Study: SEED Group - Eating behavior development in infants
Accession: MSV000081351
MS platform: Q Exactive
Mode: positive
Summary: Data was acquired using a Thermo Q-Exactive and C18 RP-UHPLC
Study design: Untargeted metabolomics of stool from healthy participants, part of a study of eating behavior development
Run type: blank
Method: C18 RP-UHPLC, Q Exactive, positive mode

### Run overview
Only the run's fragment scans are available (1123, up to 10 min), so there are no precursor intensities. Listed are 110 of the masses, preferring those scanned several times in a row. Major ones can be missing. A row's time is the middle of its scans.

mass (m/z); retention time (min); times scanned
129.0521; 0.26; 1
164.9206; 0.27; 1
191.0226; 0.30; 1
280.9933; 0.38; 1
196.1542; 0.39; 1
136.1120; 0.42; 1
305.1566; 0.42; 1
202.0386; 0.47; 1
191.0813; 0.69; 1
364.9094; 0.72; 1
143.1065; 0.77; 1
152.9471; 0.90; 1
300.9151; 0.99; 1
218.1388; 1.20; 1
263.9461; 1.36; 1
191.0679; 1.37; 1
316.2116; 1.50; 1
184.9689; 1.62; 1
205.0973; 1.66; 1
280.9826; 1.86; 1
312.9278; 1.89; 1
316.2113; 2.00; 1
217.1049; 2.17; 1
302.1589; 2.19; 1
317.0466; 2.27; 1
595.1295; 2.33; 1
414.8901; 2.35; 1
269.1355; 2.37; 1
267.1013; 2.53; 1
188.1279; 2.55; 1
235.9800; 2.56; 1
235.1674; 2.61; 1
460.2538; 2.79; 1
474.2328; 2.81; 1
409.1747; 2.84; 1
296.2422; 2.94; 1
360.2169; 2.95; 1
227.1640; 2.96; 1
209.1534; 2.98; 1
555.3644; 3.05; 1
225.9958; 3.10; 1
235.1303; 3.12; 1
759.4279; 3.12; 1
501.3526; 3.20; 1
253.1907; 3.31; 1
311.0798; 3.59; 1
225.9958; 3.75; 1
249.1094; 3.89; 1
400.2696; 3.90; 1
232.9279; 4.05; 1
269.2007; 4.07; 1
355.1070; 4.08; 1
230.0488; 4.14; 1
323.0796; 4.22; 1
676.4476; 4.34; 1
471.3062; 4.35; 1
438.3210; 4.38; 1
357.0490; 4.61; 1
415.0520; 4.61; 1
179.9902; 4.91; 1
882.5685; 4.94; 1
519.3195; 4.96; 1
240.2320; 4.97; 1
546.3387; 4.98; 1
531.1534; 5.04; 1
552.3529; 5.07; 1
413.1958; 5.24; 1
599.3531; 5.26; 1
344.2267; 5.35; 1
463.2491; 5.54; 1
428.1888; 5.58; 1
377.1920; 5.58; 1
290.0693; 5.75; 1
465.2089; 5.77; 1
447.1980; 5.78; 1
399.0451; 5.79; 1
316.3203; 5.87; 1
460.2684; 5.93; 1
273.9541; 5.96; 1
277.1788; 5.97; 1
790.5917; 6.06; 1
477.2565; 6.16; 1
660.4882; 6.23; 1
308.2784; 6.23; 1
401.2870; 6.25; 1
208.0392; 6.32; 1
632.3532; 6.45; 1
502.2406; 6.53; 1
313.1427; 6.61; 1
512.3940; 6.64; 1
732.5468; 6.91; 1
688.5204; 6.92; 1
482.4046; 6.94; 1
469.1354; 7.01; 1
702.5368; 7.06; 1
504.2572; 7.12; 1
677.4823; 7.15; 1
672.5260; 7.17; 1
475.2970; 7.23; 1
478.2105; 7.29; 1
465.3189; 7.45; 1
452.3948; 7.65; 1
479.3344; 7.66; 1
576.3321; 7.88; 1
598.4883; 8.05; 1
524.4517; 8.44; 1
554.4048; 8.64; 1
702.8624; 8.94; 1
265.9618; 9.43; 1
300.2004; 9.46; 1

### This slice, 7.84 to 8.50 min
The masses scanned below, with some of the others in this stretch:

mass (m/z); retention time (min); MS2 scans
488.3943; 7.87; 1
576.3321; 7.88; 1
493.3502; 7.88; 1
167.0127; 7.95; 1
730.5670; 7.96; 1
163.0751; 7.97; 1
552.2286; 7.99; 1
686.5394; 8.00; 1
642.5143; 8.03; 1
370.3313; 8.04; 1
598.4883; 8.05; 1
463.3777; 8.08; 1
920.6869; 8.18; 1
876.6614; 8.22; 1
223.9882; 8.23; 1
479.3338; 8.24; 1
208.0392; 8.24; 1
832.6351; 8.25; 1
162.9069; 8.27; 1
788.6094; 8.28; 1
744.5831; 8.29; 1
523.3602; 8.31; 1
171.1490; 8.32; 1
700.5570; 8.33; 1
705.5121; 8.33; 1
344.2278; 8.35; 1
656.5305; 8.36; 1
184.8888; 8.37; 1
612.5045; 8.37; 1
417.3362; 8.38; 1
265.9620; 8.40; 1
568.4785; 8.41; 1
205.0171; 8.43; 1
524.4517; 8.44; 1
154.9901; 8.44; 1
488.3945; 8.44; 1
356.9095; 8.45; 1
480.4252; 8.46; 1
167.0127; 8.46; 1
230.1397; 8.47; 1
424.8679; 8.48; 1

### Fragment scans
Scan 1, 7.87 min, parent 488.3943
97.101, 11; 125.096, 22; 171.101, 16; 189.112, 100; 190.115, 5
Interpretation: Ion formula C27H54NO6+; adduct and structure open.
Peak formulas, by exact mass:
  189.112 C9H17O4+
  171.101 C9H15O3+
  125.096 C8H13O+
  97.101 C7H13+

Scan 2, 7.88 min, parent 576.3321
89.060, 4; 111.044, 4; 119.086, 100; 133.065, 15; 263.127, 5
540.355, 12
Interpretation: Mass differences fit HCl to 540.355. Small ions: 119.086 C9H11+. Candidate ion formulas, none certain: C35H46NO6+ 0.46. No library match.

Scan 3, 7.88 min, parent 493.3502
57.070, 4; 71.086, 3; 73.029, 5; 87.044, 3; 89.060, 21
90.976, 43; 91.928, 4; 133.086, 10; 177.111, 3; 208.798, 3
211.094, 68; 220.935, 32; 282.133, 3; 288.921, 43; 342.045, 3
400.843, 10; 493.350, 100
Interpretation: Ion C27H50NaO6+, likely [M+Na]+ of C27H50O6; structure open.

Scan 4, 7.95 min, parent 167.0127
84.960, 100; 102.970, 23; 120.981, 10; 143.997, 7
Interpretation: Likely calcium adduct ion: CaC5H7N2O2+.

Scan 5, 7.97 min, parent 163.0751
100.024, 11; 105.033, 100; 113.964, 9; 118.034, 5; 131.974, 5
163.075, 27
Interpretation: Ion formula C10H11O2+; adduct and structure open.
Peak formulas, by exact mass:
  163.075 C10H11O2+ (precursor)
  105.033 C7H5O+ (C3H6O lost)

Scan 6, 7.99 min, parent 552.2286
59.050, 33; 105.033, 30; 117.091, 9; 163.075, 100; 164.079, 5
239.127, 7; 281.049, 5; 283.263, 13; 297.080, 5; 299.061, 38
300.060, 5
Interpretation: Small ions: 117.091 C6H13O2+, 59.050 C3H7O+. No confident formula. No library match.

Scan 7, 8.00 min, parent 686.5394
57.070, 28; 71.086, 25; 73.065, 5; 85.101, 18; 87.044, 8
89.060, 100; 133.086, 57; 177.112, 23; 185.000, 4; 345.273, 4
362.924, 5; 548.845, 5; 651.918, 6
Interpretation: [M+NH4]+ of C35H72O11; a weak lead is CCCCCCCCCCCCCCCOCCOCCOCCOCCOCCOCCOCCOCCOCCOCCO or something close to it. Likely class: Organooxygen compounds.
Peak formulas, by exact mass:
  177.112 C8H17O4+
  133.086 C6H13O3+
  89.060 C4H9O2+
  87.044 C4H7O2+
  85.101 C6H13+
  73.065 C4H9O+
  71.086 C5H11+
  57.070 C4H9+
Possible structures for C35H72O11 [M+NH4]+ (probability):
  0.40 CCCCCCCCCCCCCCCOCCOCCOCCOCCOCCOCCOCCOCCOCCOCCO
  0.60 other

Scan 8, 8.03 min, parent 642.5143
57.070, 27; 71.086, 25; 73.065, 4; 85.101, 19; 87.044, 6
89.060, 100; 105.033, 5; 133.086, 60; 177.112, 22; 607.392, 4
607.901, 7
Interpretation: [M+NH4]+ of C33H68O10; a weak lead is CCCCCCCCCCCCCCCOCCOCCOCCOCCOCCOCCOCCOCCOCCO or something close to it. Likely class: Organooxygen compounds.
Peak formulas, by exact mass:
  177.112 C8H17O4+
  133.086 C6H13O3+
  105.033 C7H5O+
  89.060 C4H9O2+
  87.044 C4H7O2+
  85.101 C6H13+
  73.065 C4H9O+
  71.086 C5H11+
  57.070 C4H9+

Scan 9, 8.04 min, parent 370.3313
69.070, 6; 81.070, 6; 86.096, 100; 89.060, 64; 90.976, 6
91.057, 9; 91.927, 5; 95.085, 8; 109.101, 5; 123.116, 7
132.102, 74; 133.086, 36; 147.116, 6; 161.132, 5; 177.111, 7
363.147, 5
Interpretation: [M+H]+ of C22H43NO3. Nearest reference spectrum Leu-C16:0, CCCCCCCCCCCCCCCC(=O)NC(CC(C)C)C(=O)O; the fit is partial, so an isomer is as likely. Chain, branch and double-bond positions are not determined.
Peak formulas, by exact mass:
  147.116 C11H15+
  132.102 C6H14NO2+
  123.116 C9H15+
  109.101 C8H13+
  95.085 C7H11+
  86.096 C5H12N+
  81.070 C6H9+
  69.070 C5H9+

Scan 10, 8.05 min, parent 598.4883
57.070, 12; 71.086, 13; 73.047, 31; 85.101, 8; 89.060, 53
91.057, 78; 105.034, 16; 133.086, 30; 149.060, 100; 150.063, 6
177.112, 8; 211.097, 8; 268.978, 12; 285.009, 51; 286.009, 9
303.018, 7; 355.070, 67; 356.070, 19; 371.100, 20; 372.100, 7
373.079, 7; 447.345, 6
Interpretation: Tentative composition C31H68NO9+.

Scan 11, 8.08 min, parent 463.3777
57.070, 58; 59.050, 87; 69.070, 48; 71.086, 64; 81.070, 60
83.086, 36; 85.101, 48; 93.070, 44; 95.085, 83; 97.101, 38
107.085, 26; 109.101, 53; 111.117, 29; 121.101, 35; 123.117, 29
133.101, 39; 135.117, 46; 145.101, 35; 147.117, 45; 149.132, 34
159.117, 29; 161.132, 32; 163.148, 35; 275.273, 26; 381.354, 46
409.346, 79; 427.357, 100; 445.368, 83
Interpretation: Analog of cholestan-6-oxo-3,5-diol (LMST01010126) (CC(C)CCCC(C)C1CCC2C3CC(=O)C4(O)CC(O)CCC4(C)C3CCC12C); mass difference +44.0262, +C2H4O. Likely C29H50O4, observed as [M+H]+. The formula is firmer than the structure.
Peak formulas, by exact mass:
  445.368 C29H49O3+ (H2O lost)
  427.357 C29H47O2+ (2 H2O lost)
  409.346 C29H45O+ (3 H2O lost)
  161.132 C12H17+
  159.117 C12H15+
  149.132 C11H17+
  147.117 C11H15+
  145.101 C11H13+
  135.117 C10H15+
  133.101 C10H13+
  123.117 C9H15+
  121.101 C9H13+
  111.117 C8H15+
  109.101 C8H13+
  107.085 C8H11+
  97.101 C7H13+
  95.085 C7H11+
  93.070 C7H9+
  85.101 C6H13+
  83.086 C6H11+
  81.070 C6H9+
  71.086 C5H11+
  69.070 C5H9+
  57.070 C4H9+

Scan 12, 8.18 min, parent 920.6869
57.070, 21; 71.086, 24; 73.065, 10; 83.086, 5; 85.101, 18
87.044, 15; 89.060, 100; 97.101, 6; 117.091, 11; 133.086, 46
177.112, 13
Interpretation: Ion C46H98NO16+, likely [M+NH4]+ of C46H94O16; structure open. Likely class: Organooxygen compounds.
Peak formulas, by exact mass:
  177.112 C8H17O4+
  133.086 C6H13O3+
  117.091 C6H13O2+
  97.101 C7H13+
  89.060 C4H9O2+
  87.044 C4H7O2+
  85.101 C6H13+
  83.086 C6H11+
  73.065 C4H9O+
  71.086 C5H11+
  57.070 C4H9+

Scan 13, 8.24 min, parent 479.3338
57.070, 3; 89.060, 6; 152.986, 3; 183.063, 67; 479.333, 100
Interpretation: Ion formula C26H48NaO6+; adduct and structure open.
Peak formulas, by exact mass:
  479.333 C26H48NaO6+ (precursor)
  183.063 C7H12NaO4+
  57.070 C4H9+

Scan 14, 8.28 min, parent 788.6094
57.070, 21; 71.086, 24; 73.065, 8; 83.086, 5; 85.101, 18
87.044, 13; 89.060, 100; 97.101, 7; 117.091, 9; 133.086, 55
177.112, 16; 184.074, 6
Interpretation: Ion C40H86NO13+, likely [M+NH4]+ of C40H82O13; structure open. Likely class: Organooxygen compounds.
Peak formulas, by exact mass:
  177.112 C8H17O4+
  133.086 C6H13O3+
  117.091 C6H13O2+
  97.101 C7H13+
  89.060 C4H9O2+
  87.044 C4H7O2+
  85.101 C6H13+
  83.086 C6H11+
  73.065 C4H9O+
  71.086 C5H11+
  57.070 C4H9+

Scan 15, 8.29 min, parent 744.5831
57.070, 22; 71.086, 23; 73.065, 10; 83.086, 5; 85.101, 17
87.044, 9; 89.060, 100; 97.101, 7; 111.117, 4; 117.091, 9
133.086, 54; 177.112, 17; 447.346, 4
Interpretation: Ion C38H82NO12+, likely [M+NH4]+ of C38H78O12; structure open. Likely class: Organooxygen compounds.
Peak formulas, by exact mass:
  177.112 C8H17O4+
  133.086 C6H13O3+
  117.091 C6H13O2+
  111.117 C8H15+
  97.101 C7H13+
  89.060 C4H9O2+
  87.044 C4H7O2+
  85.101 C6H13+
  83.086 C6H11+
  73.065 C4H9O+
  71.086 C5H11+
  57.070 C4H9+
Possible structures for C38H78O12 [M+NH4]+ (probability):
  0.44 CCCCCCCCCCCCCCCCOCCOCCOCCOCCOCCOCCOCCOCCOCCOCCOCCO
  0.56 other

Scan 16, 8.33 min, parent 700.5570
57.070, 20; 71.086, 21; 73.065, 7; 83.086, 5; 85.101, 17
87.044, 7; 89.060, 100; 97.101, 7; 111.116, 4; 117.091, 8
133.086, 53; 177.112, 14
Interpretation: Ion C36H78NO11+, likely [M+NH4]+ of C36H74O11; structure open. Likely class: Organooxygen compounds.
Peak formulas, by exact mass:
  177.112 C8H17O4+
  133.086 C6H13O3+
  117.091 C6H13O2+
  111.116 C8H15+
  97.101 C7H13+
  89.060 C4H9O2+
  87.044 C4H7O2+
  85.101 C6H13+
  83.086 C6H11+
  73.065 C4H9O+
  71.086 C5H11+
  57.070 C4H9+
Possible structures for C36H74O11 [M+NH4]+ (probability):
  0.50 CCCCCCCCCCCCCCCCOCCOCCOCCOCCOCCOCCOCCOCCOCCOCCO
  0.50 other

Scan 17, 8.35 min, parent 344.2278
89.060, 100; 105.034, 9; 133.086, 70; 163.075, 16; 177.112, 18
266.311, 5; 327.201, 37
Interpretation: [M+NH4]+ of C14H30O8: heptaethylene glycol, OCCOCCOCCOCCOCCOCCOCCO. Likely class: Organooxygen compounds.
Peak formulas, by exact mass:
  327.201 C14H31O8+ (NH3 lost)
  177.112 C8H17O4+ (piece *CCOCCOCCOCCO)
  163.075 C10H11O2+
  133.086 C6H13O3+ (piece *CCOCCOCCO)
  105.034 C7H5O+
  89.060 C4H9O2+ (piece *CCOCCO)
Possible structures for C14H30O8 [M+NH4]+ (probability):
  0.93 heptaethylene glycol, OCCOCCOCCOCCOCCOCCOCCO
  0.07 other

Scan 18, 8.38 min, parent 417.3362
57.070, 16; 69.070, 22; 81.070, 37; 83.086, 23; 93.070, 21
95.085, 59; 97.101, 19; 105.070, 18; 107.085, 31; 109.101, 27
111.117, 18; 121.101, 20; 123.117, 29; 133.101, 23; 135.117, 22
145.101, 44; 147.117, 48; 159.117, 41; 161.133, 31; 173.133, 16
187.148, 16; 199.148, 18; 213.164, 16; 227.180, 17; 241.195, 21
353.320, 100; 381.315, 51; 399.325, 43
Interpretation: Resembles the [M+H-H2O]+ spectrum of 7alpha-Hydroxycholesterol (CC(C)CCCC(C)C1CCC2C3C(O)C=C4CC(O)CCC4(C)C3CCC12C, m/z 385.3465); the precursor differs by +O2. That gives C27H45O3+. Most simply two more oxygens, position undetermined. The link is tentative.
Peak formulas, by exact mass:
  399.325 C27H43O2+ (H2O lost)
  241.195 C18H25+
  227.180 C17H23+
  213.164 C16H21+
  199.148 C15H19+
  187.148 C14H19+
  173.133 C13H17+
  161.133 C12H17+
  159.117 C12H15+
  147.117 C11H15+
  145.101 C11H13+
  135.117 C10H15+
  133.101 C10H13+
  123.117 C9H15+
  121.101 C9H13+
  111.117 C8H15+
  109.101 C8H13+
  107.085 C8H11+
  105.070 C8H9+
  97.101 C7H13+
  95.085 C7H11+
  93.070 C7H9+
  83.086 C6H11+
  81.070 C6H9+
  69.070 C5H9+
  57.070 C4H9+

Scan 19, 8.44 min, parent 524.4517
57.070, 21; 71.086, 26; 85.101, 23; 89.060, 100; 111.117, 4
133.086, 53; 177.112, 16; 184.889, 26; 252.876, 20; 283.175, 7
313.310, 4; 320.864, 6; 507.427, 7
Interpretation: Ion C28H62NO7+, likely [M+NH4]+ of C28H58O7; structure open. Likely class: Organooxygen compounds.
Peak formulas, by exact mass:
  507.427 C28H59O7+ (NH3 lost)
  283.175 C12H27O7+
  111.117 C8H15+
  85.101 C6H13+
  71.086 C5H11+
  57.070 C4H9+
Possible structures for C28H58O7 [M+NH4]+ (probability):
  0.49 CCCCCCCCCCCCCCCCOCCOCCOCCOCCOCCOCCO
  0.51 other

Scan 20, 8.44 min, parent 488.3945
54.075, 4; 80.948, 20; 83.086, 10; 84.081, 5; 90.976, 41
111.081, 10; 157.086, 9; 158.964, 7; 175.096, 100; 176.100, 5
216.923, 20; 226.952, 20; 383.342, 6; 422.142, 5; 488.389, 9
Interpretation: Tentative composition C27H54NO6+.
Peak formulas, by exact mass:
  488.389 C27H54NO6+ (precursor)
  175.096 C8H15O4+
  157.086 C8H13O3+
  111.081 C7H11O+
  84.081 C5H10N+
  83.086 C6H11+

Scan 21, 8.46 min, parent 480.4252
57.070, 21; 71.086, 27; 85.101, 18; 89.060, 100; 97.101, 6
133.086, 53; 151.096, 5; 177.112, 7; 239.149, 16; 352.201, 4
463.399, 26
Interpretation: Ion C26H58NO6+, likely [M+NH4]+ of C26H54O6; structure open. Likely class: Organooxygen compounds.
Peak formulas, by exact mass:
  463.399 C26H55O6+ (NH3 lost)
  239.149 C10H23O6+
  151.096 C6H15O4+
  97.101 C7H13+
  85.101 C6H13+
  71.086 C5H11+
  57.070 C4H9+
Possible structures for C26H54O6 [M+NH4]+ (probability):
  0.48 2-[2-[2-[2-(2-hexadecoxyethoxy)ethoxy]ethoxy]ethoxy]ethanol, CCCCCCCCCCCCCCCCOCCOCCOCCOCCOCCO
  0.52 other

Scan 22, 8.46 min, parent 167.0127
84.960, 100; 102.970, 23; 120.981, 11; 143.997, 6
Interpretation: Likely calcium adduct ion: CaC5H7N2O2+.

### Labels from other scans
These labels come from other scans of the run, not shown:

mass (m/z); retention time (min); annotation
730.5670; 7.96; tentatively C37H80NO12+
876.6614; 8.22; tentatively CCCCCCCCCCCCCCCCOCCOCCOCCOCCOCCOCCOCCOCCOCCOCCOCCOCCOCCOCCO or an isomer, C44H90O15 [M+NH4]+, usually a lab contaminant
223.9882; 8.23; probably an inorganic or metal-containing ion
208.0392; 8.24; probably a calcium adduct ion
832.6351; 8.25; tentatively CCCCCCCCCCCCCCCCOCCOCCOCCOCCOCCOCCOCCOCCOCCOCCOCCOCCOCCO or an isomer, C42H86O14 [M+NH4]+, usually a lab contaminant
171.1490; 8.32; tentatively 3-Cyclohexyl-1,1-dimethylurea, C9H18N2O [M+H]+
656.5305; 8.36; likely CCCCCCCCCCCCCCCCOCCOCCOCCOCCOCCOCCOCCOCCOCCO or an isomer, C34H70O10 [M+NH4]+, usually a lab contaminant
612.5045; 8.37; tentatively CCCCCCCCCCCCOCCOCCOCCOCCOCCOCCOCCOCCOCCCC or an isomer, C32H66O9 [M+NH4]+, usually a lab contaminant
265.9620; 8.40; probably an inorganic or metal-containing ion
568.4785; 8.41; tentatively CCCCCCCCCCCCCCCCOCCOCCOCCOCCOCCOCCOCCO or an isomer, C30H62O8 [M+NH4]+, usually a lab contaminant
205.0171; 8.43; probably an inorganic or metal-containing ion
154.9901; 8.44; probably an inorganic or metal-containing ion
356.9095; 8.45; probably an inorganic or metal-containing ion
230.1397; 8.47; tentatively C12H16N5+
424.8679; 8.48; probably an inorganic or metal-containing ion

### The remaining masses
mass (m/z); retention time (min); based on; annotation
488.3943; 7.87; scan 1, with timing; probably [M+NH4]+ of the molecule that gives 493.3502 (C27H50O6)
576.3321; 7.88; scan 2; unknown
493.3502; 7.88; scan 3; probably C27H50O6 [M+Na]+
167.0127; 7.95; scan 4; probably a calcium adduct ion
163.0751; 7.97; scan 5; C10H11O2+
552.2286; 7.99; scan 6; unknown
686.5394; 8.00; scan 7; tentatively CCCCCCCCCCCCCCCOCCOCCOCCOCCOCCOCCOCCOCCOCCOCCO or an isomer, C35H72O11 [M+NH4]+, usually a lab contaminant
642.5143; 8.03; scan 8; tentatively CCCCCCCCCCCCCCCOCCOCCOCCOCCOCCOCCOCCOCCOCCO or an isomer, C33H68O10 [M+NH4]+, usually a lab contaminant
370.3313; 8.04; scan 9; tentatively Leu-C16:0 or an isomer, C22H43NO3 [M+H]+
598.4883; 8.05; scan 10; tentatively C31H68NO9+
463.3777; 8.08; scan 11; probably C29H50O4 [M+H]+
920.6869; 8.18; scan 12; probably C46H94O16 [M+NH4]+, in a PEG-type series, so probably a contaminant
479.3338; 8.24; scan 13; C26H48NaO6+
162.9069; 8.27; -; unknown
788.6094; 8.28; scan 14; probably C40H82O13 [M+NH4]+, in a PEG-type series, so probably a contaminant
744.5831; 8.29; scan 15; probably C38H78O12 [M+NH4]+, in a PEG-type series, so probably a contaminant
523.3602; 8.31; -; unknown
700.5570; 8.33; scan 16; probably C36H74O11 [M+NH4]+, in a PEG-type series, so probably a contaminant
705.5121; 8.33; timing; probably [M+Na]+ of the molecule that gives 700.5570 (C36H74O11), in a PEG-type series, so probably a contaminant
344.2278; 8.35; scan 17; heptaethylene glycol, C14H30O8 [M+NH4]+, usually a lab contaminant
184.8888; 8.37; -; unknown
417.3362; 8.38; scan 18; C27H45O3+
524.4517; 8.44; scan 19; probably C28H58O7 [M+NH4]+, in a PEG-type series, so probably a contaminant
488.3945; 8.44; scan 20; tentatively C27H54NO6+
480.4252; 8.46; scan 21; probably C26H54O6 [M+NH4]+, in a PEG-type series, so probably a contaminant
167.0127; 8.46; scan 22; probably a calcium adduct ion

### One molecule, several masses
- At 7.88 min, 2 masses probably come from one molecule, C27H50O6: 493.3502 [M+Na]+ and 488.3943 [M+NH4]+.
- At 8.33 min, 2 masses probably come from one molecule, C36H74O11, in a PEG-type series, so probably a contaminant: 700.5570 [M+NH4]+ and 705.5121 [M+Na]+.